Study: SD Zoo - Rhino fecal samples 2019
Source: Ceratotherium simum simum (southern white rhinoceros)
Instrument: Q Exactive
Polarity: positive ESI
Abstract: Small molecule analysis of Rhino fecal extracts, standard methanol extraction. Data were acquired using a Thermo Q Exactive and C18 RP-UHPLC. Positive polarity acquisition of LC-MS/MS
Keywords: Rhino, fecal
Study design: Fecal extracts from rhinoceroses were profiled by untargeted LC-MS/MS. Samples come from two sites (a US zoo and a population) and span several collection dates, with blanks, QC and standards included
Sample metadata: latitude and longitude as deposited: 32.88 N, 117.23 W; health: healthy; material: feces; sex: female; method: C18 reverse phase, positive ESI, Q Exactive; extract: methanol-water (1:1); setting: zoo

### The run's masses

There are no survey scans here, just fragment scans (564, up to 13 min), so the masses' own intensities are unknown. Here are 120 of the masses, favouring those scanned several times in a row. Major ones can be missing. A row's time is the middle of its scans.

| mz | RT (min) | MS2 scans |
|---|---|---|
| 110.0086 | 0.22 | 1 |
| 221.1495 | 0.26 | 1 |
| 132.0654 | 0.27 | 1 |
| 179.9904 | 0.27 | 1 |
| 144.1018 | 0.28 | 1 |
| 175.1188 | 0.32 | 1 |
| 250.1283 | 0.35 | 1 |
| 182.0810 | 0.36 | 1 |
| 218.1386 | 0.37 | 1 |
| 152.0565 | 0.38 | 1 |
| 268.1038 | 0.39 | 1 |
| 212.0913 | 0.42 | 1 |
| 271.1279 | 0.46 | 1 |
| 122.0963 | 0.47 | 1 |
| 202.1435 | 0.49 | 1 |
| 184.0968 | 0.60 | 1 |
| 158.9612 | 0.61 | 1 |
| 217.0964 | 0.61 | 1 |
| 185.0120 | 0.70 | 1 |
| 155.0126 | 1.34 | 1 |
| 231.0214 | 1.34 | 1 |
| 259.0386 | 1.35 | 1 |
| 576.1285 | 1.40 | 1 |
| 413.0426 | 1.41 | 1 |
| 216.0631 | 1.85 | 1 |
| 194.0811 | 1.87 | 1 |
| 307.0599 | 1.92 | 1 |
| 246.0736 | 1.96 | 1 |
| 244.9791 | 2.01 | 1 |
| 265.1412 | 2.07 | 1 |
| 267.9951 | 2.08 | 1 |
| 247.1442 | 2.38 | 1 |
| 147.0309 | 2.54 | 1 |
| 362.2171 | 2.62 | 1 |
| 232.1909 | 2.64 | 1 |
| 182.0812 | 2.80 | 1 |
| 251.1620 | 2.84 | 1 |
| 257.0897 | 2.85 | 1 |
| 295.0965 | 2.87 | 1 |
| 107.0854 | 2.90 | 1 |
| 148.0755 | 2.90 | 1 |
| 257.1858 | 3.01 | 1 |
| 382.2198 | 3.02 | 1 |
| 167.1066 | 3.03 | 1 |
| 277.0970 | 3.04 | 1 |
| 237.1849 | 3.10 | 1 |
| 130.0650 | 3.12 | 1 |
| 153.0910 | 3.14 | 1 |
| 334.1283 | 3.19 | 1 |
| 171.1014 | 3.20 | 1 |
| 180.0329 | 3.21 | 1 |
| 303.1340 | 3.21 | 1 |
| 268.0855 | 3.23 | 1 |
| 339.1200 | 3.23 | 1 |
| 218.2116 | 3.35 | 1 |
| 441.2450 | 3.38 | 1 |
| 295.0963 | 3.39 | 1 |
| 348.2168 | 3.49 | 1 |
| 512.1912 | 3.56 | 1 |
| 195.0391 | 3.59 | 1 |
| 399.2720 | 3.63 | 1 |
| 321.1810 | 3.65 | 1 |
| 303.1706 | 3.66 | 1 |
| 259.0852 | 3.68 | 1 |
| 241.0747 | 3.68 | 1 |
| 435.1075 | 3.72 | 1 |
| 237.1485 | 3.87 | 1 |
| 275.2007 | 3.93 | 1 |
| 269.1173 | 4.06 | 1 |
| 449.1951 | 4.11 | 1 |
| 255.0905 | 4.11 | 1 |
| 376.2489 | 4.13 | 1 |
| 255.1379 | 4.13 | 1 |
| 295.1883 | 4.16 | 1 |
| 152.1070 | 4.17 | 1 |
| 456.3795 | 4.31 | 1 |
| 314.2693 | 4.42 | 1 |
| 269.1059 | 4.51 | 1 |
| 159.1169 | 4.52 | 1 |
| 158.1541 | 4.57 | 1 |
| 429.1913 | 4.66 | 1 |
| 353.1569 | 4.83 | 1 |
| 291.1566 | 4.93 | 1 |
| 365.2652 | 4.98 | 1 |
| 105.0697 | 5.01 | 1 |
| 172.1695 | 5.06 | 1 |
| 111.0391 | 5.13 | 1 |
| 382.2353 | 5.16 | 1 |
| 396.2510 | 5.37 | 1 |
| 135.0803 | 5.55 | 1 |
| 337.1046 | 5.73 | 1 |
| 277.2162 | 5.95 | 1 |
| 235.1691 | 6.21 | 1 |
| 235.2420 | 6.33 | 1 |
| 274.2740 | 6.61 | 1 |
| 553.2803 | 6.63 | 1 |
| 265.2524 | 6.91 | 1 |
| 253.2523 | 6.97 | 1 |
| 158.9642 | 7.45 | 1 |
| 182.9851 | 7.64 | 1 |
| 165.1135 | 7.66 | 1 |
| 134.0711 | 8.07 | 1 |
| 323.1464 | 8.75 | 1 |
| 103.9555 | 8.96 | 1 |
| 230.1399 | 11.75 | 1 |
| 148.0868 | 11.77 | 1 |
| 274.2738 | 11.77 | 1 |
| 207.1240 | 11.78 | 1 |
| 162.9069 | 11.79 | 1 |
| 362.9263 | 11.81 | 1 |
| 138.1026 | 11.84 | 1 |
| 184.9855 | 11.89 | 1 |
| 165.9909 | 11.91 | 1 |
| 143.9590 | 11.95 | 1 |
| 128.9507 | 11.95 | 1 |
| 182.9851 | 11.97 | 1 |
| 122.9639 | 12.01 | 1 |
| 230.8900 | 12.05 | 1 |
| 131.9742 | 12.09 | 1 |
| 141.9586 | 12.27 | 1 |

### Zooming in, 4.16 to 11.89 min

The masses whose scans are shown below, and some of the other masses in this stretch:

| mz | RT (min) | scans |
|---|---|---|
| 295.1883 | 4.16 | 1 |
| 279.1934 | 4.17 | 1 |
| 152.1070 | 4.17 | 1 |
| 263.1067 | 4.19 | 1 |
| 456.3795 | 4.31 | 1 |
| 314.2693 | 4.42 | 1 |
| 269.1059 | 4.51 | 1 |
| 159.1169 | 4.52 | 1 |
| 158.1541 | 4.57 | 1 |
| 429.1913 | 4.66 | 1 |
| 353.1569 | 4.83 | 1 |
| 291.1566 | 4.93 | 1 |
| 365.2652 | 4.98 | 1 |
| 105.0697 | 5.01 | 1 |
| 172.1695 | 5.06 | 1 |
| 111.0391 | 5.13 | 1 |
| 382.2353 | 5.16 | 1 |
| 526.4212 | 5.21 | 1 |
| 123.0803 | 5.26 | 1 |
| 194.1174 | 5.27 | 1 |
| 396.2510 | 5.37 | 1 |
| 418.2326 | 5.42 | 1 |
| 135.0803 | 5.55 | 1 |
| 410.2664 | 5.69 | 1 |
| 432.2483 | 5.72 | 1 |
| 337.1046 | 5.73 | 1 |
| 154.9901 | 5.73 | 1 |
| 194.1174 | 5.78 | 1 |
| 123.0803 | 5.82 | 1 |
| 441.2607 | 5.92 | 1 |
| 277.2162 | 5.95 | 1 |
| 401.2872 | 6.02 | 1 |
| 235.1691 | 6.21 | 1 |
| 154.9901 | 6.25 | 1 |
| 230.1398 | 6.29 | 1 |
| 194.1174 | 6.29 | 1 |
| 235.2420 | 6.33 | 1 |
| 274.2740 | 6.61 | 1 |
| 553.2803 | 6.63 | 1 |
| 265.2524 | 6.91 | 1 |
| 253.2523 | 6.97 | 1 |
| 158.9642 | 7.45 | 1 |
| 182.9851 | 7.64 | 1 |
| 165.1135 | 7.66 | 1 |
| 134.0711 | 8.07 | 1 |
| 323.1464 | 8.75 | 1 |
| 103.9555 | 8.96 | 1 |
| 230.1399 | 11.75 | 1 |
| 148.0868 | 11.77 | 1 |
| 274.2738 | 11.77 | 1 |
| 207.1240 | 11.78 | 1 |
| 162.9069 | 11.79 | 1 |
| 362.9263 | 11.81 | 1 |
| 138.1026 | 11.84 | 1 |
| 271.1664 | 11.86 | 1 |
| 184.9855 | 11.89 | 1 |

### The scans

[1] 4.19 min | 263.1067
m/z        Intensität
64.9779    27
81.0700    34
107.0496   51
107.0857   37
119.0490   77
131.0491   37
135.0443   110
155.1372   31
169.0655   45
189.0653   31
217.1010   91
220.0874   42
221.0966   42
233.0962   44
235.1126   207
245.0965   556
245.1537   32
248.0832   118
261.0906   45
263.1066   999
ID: Ion C18H15O2+, likely [M+H]+ of C18H14O2; structure open. (p = 0.71).
Annotated peaks:
  263.1066: C18H15O2+ precursor
  248.0832: C17H12O2+•
  245.0965: C18H13O+
  235.1126: C17H15O+
  233.0962: C17H13O+
  221.0966: C16H13O+
  217.1010: C17H13+
  169.0655: C12H9O+
  135.0443: C8H7O2+
  131.0491: C9H7O+
  119.0490: C8H7O+
  107.0496: C7H7O+
  81.0700: C6H9+

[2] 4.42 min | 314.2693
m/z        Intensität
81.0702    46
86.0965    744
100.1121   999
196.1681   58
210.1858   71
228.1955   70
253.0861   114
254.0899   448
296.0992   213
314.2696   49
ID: The ion is C18H36NO3+. (p = 1.00).
Annotated peaks:
  314.2696: C18H36NO3+ precursor
  228.1955: C13H26NO2+
  210.1858: C13H24NO+
  100.1121: C6H14N+
  86.0965: C5H12N+
  81.0702: C6H9+

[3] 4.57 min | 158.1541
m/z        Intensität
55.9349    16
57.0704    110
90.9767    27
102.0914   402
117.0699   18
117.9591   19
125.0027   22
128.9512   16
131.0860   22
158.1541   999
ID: Ion C9H20NO+, likely [M+H]+ of C9H19NO; structure open. A better scan would help confirm this. (p = 0.92).
Chance of each structure for C9H19NO [M+H]+:
  4% 3-methyl-N-(2-methylpropyl)butanamide, CC(C)CNC(=O)CC(C)C
  4% N,N-dibutylformamide, CCCCN(C=O)CCCC
  4% N-(2-methylpropyl)pentanamide, CCCCC(=O)NCC(C)C
  88% something else
Annotated peaks:
  158.1541: C9H20NO+ precursor
  102.0914: C5H12NO+
  57.0704: C4H9+

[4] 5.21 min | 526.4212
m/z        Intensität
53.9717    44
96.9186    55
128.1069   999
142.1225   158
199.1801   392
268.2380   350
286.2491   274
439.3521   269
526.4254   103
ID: Ion C29H56N3O5+, likely [M+H]+ of C29H55N3O5; structure open. (p = 0.86). Likely class: Fatty Acyls.
Annotated peaks:
  526.4254: C29H56N3O5+ precursor
  439.3521: C25H47N2O4+
  286.2491: C15H32N3O2+
  268.2380: C15H30N3O+
  199.1801: C11H23N2O+
  142.1225: C8H16NO+
  128.1069: C7H14NO+

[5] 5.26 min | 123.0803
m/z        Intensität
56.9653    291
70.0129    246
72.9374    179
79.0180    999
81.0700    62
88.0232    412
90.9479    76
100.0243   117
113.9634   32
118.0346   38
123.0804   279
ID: Ion C8H11O+, likely [M+H]+ of C8H10O; structure open.

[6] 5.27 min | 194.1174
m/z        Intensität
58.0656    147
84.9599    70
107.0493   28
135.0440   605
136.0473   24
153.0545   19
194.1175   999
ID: [M]+ of C11H16NO2; best candidate, uncertain: (4-carboxyphenyl)methyl-trimethylazanium, C[N+](C)(C)Cc1ccc(C(=O)O)cc1. (p = 0.57).
Chance of each structure for C11H16NO2 [M]+:
  57% (4-carboxyphenyl)methyl-trimethylazanium, C[N+](C)(C)Cc1ccc(C(=O)O)cc1
  6% (3-carboxyphenyl)methyl-trimethylazanium, C[N+](C)(C)Cc1cccc(C(=O)O)c1
  37% something else
Annotated peaks:
  194.1175: C11H16NO2+ precursor
  135.0440: C8H7O2+
  107.0493: C7H7O+
  58.0656: C3H8N+

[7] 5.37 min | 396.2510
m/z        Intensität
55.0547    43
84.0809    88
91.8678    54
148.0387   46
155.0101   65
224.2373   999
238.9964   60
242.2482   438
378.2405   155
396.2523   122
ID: Ion C18H39NO6P+, likely [M+H]+ of C18H38NO6P; structure open. (p = 0.80).
Annotated peaks:
  396.2523: C18H39NO6P+ precursor
  378.2405: C18H37NO5P+
  242.2482: C15H32NO+
  224.2373: C15H30N+
  155.0101: C3H8O5P+
  148.0387: C8H6NO2+
  84.0809: C5H10N+
  55.0547: C4H7+

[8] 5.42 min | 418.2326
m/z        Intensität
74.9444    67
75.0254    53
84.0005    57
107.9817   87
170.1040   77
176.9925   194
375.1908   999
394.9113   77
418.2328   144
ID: Appears at about the same time as scan 7, and together they fit one molecule, C18H38NO6P, as [M+H]+ there and [M+Na]+ here. Tentatively the lipid LPE O-13:1 (C18H38NO6P, [M+Na]+). A better scan would help confirm this. (p = 0.68).
Annotated peaks:
  418.2328: C18H38NNaO6P+ precursor
  375.1908: C16H33NaO6P+
  176.9925: C3H7NaO5P+

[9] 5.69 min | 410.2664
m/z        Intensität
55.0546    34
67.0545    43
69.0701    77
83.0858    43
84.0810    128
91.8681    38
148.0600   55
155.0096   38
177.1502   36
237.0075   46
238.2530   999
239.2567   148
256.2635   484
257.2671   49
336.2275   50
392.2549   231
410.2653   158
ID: [M+H]+ of LPE O-14:1, C19H40NO6P. (p = 0.93).
Annotated peaks:
  410.2653: C19H41NO6P+ precursor
  256.2635: C16H34NO+
  238.2530: C16H32N+
  84.0810: C5H10N+
  83.0858: C6H11+
  69.0701: C5H9+
  67.0545: C5H7+

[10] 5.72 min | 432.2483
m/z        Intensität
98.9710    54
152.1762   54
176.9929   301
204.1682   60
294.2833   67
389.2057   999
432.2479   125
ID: Comes out with scan 9, and together they fit one molecule, C19H40NO6P, as [M+H]+ there and [M+Na]+ here. The ion is then C19H40NNaO6P+.
Annotated peaks:
  432.2479: C19H40NNaO6P+ precursor
  389.2057: C17H35NaO6P+
  176.9929: C3H7NaO5P+

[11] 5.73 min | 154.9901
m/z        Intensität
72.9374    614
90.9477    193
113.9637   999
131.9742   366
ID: Reads as inorganic or metal-containing ion. (p = 0.80)

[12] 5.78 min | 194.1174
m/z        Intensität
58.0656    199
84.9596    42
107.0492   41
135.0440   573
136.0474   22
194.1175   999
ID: [M]+ of C11H16NO2; best candidate, uncertain: (4-carboxyphenyl)methyl-trimethylazanium, C[N+](C)(C)Cc1ccc(C(=O)O)cc1. (p = 0.58).
Chance of each structure for C11H16NO2 [M]+:
  58% (4-carboxyphenyl)methyl-trimethylazanium, C[N+](C)(C)Cc1ccc(C(=O)O)cc1
  6% (3-carboxyphenyl)methyl-trimethylazanium, C[N+](C)(C)Cc1cccc(C(=O)O)c1
  36% something else
Annotated peaks:
  194.1175: C11H16NO2+ precursor
  135.0440: C8H7O2+
  107.0492: C7H7O+
  58.0656: C3H8N+

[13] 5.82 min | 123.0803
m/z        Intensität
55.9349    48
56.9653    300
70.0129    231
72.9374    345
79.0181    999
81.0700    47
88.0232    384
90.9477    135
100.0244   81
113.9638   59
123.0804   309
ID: Ion C8H11O+, likely [M+H]+ of C8H10O; structure open. Some main peaks are unassigned, so the spectrum may be mixed.

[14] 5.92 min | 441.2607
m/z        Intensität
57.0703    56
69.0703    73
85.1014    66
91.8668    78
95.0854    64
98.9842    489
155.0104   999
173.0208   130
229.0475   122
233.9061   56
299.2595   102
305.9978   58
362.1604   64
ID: Tentatively the lipid LPG O-14:1 (C20H41O8P, [M+H]+). (p = 0.62).
Annotated peaks:
  229.0475: C6H14O7P+
  173.0208: C3H10O6P+
  155.0104: C3H8O5P+
  98.9842: H4O4P+
  95.0854: C7H11+
  85.1014: C6H13+
  69.0703: C5H9+
  57.0703: C4H9+

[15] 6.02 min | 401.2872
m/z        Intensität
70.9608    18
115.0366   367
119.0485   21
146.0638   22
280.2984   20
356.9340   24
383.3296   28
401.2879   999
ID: Ion C20H42NaO6+, likely [M+Na]+ of C20H42O6; structure open. A better scan would help confirm this. (p = 0.80).
Annotated peaks:
  401.2879: C20H42NaO6+ precursor
  119.0485: C8H7O+
  115.0366: C3H8NaO3+

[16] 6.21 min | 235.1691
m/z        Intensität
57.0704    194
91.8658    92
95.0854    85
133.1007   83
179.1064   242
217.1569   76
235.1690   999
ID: [M+H]+ of C15H22O2, probably 3,5-Ditert-butyl-4-hydroxybenzaldehyde, CC(C)(C)c1cc(C=O)cc(C(C)(C)C)c1O. (p = 0.82).
Chance of each structure for C15H22O2 [M+H]+:
  82% 3,5-Ditert-butyl-4-hydroxybenzaldehyde, CC(C)(C)c1cc(C=O)cc(C(C)(C)C)c1O
  6% 3,5-Di-tert-butylsalicylaldehyde, CC(C)(C)c1cc(C=O)c(O)c(C(C)(C)C)c1
  12% something else
Annotated peaks:
  235.1690: C15H23O2+ precursor
  179.1064: C11H15O2+ from *c1cc(C=O)cc(C(C)(C)C)c1O
  133.1007: C10H13+
  95.0854: C7H11+
  57.0704: C4H9+ from *C(C)(C)C

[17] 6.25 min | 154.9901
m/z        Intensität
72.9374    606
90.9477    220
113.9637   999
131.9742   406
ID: Reads as inorganic or metal-containing ion. (p = 0.80)

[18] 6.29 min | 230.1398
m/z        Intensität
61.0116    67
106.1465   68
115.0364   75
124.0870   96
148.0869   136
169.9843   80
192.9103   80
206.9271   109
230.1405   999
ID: Tentative composition C12H16N5+. A better scan would help confirm this.

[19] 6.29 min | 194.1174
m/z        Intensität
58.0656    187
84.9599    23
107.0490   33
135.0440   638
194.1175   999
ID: [M]+ of C11H16NO2; best candidate, uncertain: (4-carboxyphenyl)methyl-trimethylazanium, C[N+](C)(C)Cc1ccc(C(=O)O)cc1. (p = 0.58).
Chance of each structure for C11H16NO2 [M]+:
  58% (4-carboxyphenyl)methyl-trimethylazanium, C[N+](C)(C)Cc1ccc(C(=O)O)cc1
  6% (3-carboxyphenyl)methyl-trimethylazanium, C[N+](C)(C)Cc1cccc(C(=O)O)c1
  36% something else
Annotated peaks:
  194.1175: C11H16NO2+ precursor
  135.0440: C8H7O2+
  107.0490: C7H7O+
  58.0656: C3H8N+

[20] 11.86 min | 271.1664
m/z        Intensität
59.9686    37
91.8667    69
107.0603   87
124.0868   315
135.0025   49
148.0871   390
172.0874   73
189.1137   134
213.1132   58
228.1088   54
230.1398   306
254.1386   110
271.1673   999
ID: Tentative composition C14H19N6+. (p = 0.58).
Annotated peaks:
  271.1673: C14H19N6+ precursor
  230.1398: C12H16N5+
  213.1132: C12H13N4+
  189.1137: C10H13N4+
  172.0874: C10H10N3+
  148.0871: C8H10N3+
  124.0868: C6H10N3+
  107.0603: C6H7N2+

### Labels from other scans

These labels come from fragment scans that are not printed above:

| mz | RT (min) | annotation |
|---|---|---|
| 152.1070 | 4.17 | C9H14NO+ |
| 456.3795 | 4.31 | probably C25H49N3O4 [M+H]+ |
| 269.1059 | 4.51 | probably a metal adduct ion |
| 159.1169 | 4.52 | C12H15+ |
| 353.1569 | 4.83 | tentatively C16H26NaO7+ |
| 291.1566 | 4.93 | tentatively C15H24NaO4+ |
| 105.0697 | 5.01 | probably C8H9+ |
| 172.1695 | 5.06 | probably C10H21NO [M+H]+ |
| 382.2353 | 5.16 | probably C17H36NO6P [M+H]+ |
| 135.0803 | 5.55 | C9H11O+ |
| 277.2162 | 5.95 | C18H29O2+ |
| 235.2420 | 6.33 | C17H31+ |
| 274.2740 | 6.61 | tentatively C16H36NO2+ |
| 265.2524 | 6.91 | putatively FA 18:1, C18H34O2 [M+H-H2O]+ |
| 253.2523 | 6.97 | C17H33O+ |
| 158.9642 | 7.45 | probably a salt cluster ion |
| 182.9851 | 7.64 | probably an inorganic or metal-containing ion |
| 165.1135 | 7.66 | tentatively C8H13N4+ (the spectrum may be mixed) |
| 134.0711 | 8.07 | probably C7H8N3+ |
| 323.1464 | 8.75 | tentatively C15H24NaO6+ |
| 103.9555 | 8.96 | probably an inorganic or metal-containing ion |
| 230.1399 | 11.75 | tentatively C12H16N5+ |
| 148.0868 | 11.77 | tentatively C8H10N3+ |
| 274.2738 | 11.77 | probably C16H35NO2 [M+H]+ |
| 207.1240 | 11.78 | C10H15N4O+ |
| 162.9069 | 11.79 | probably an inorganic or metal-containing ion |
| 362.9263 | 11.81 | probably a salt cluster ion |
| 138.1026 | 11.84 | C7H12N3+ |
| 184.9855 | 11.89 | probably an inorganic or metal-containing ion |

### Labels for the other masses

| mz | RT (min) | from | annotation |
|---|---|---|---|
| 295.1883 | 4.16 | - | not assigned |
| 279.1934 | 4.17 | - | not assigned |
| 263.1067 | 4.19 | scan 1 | probably C18H14O2 [M+H]+ |
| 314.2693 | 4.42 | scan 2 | C18H36NO3+ |
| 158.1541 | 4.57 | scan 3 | probably C9H19NO [M+H]+ |
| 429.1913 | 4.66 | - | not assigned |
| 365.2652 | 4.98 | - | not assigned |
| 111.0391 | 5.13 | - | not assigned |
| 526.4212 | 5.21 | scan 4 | probably C29H55N3O5 [M+H]+ |
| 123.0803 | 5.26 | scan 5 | probably C8H10O [M+H]+ |
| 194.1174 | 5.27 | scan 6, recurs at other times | tentatively (4-carboxyphenyl)methyl-trimethylazanium, C11H16NO2 [M]+, usually a lab contaminant (perhaps background, or a peak's tail) |
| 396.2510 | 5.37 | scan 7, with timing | probably [M+H]+ of the molecule that gives 418.2326 (tentatively LPE O-13:1) |
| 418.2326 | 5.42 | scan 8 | tentatively LPE O-13:1, C18H38NO6P [M+Na]+ |
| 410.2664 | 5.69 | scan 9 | LPE O-14:1, C19H40NO6P [M+H]+ |
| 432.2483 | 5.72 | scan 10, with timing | probably [M+Na]+ of the molecule that gives 410.2664 (LPE O-14:1) |
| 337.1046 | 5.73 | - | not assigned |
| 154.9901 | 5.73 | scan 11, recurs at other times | probably an inorganic or metal-containing ion (perhaps background, or a peak's tail) |
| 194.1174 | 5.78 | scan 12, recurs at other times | tentatively (4-carboxyphenyl)methyl-trimethylazanium, C11H16NO2 [M]+, usually a lab contaminant (perhaps background, or a peak's tail) |
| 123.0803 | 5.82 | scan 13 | probably C8H10O [M+H]+ (the spectrum may be mixed) |
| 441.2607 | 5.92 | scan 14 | tentatively LPG O-14:1, C20H41O8P [M+H]+ |
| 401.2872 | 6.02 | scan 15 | probably C20H42O6 [M+Na]+ |
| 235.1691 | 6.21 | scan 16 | likely 3,5-Ditert-butyl-4-hydroxybenzaldehyde, C15H22O2 [M+H]+, usually a lab contaminant |
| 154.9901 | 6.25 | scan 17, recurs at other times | probably an inorganic or metal-containing ion (perhaps background, or a peak's tail) |
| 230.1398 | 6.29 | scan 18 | tentatively C12H16N5+ |
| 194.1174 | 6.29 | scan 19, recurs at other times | tentatively (4-carboxyphenyl)methyl-trimethylazanium, C11H16NO2 [M]+, usually a lab contaminant (perhaps background, or a peak's tail) |
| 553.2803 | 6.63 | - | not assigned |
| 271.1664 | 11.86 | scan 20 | tentatively C14H19N6+ |

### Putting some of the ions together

- At 5.42 min, 2 masses probably come from one molecule, tentatively LPE O-13:1 (C18H38NO6P): 418.2326 [M+Na]+ and 396.2510 [M+H]+.
- At 5.69 min, 2 masses probably come from one molecule, LPE O-14:1 (C19H40NO6P): 410.2664 [M+H]+ and 432.2483 [M+Na]+.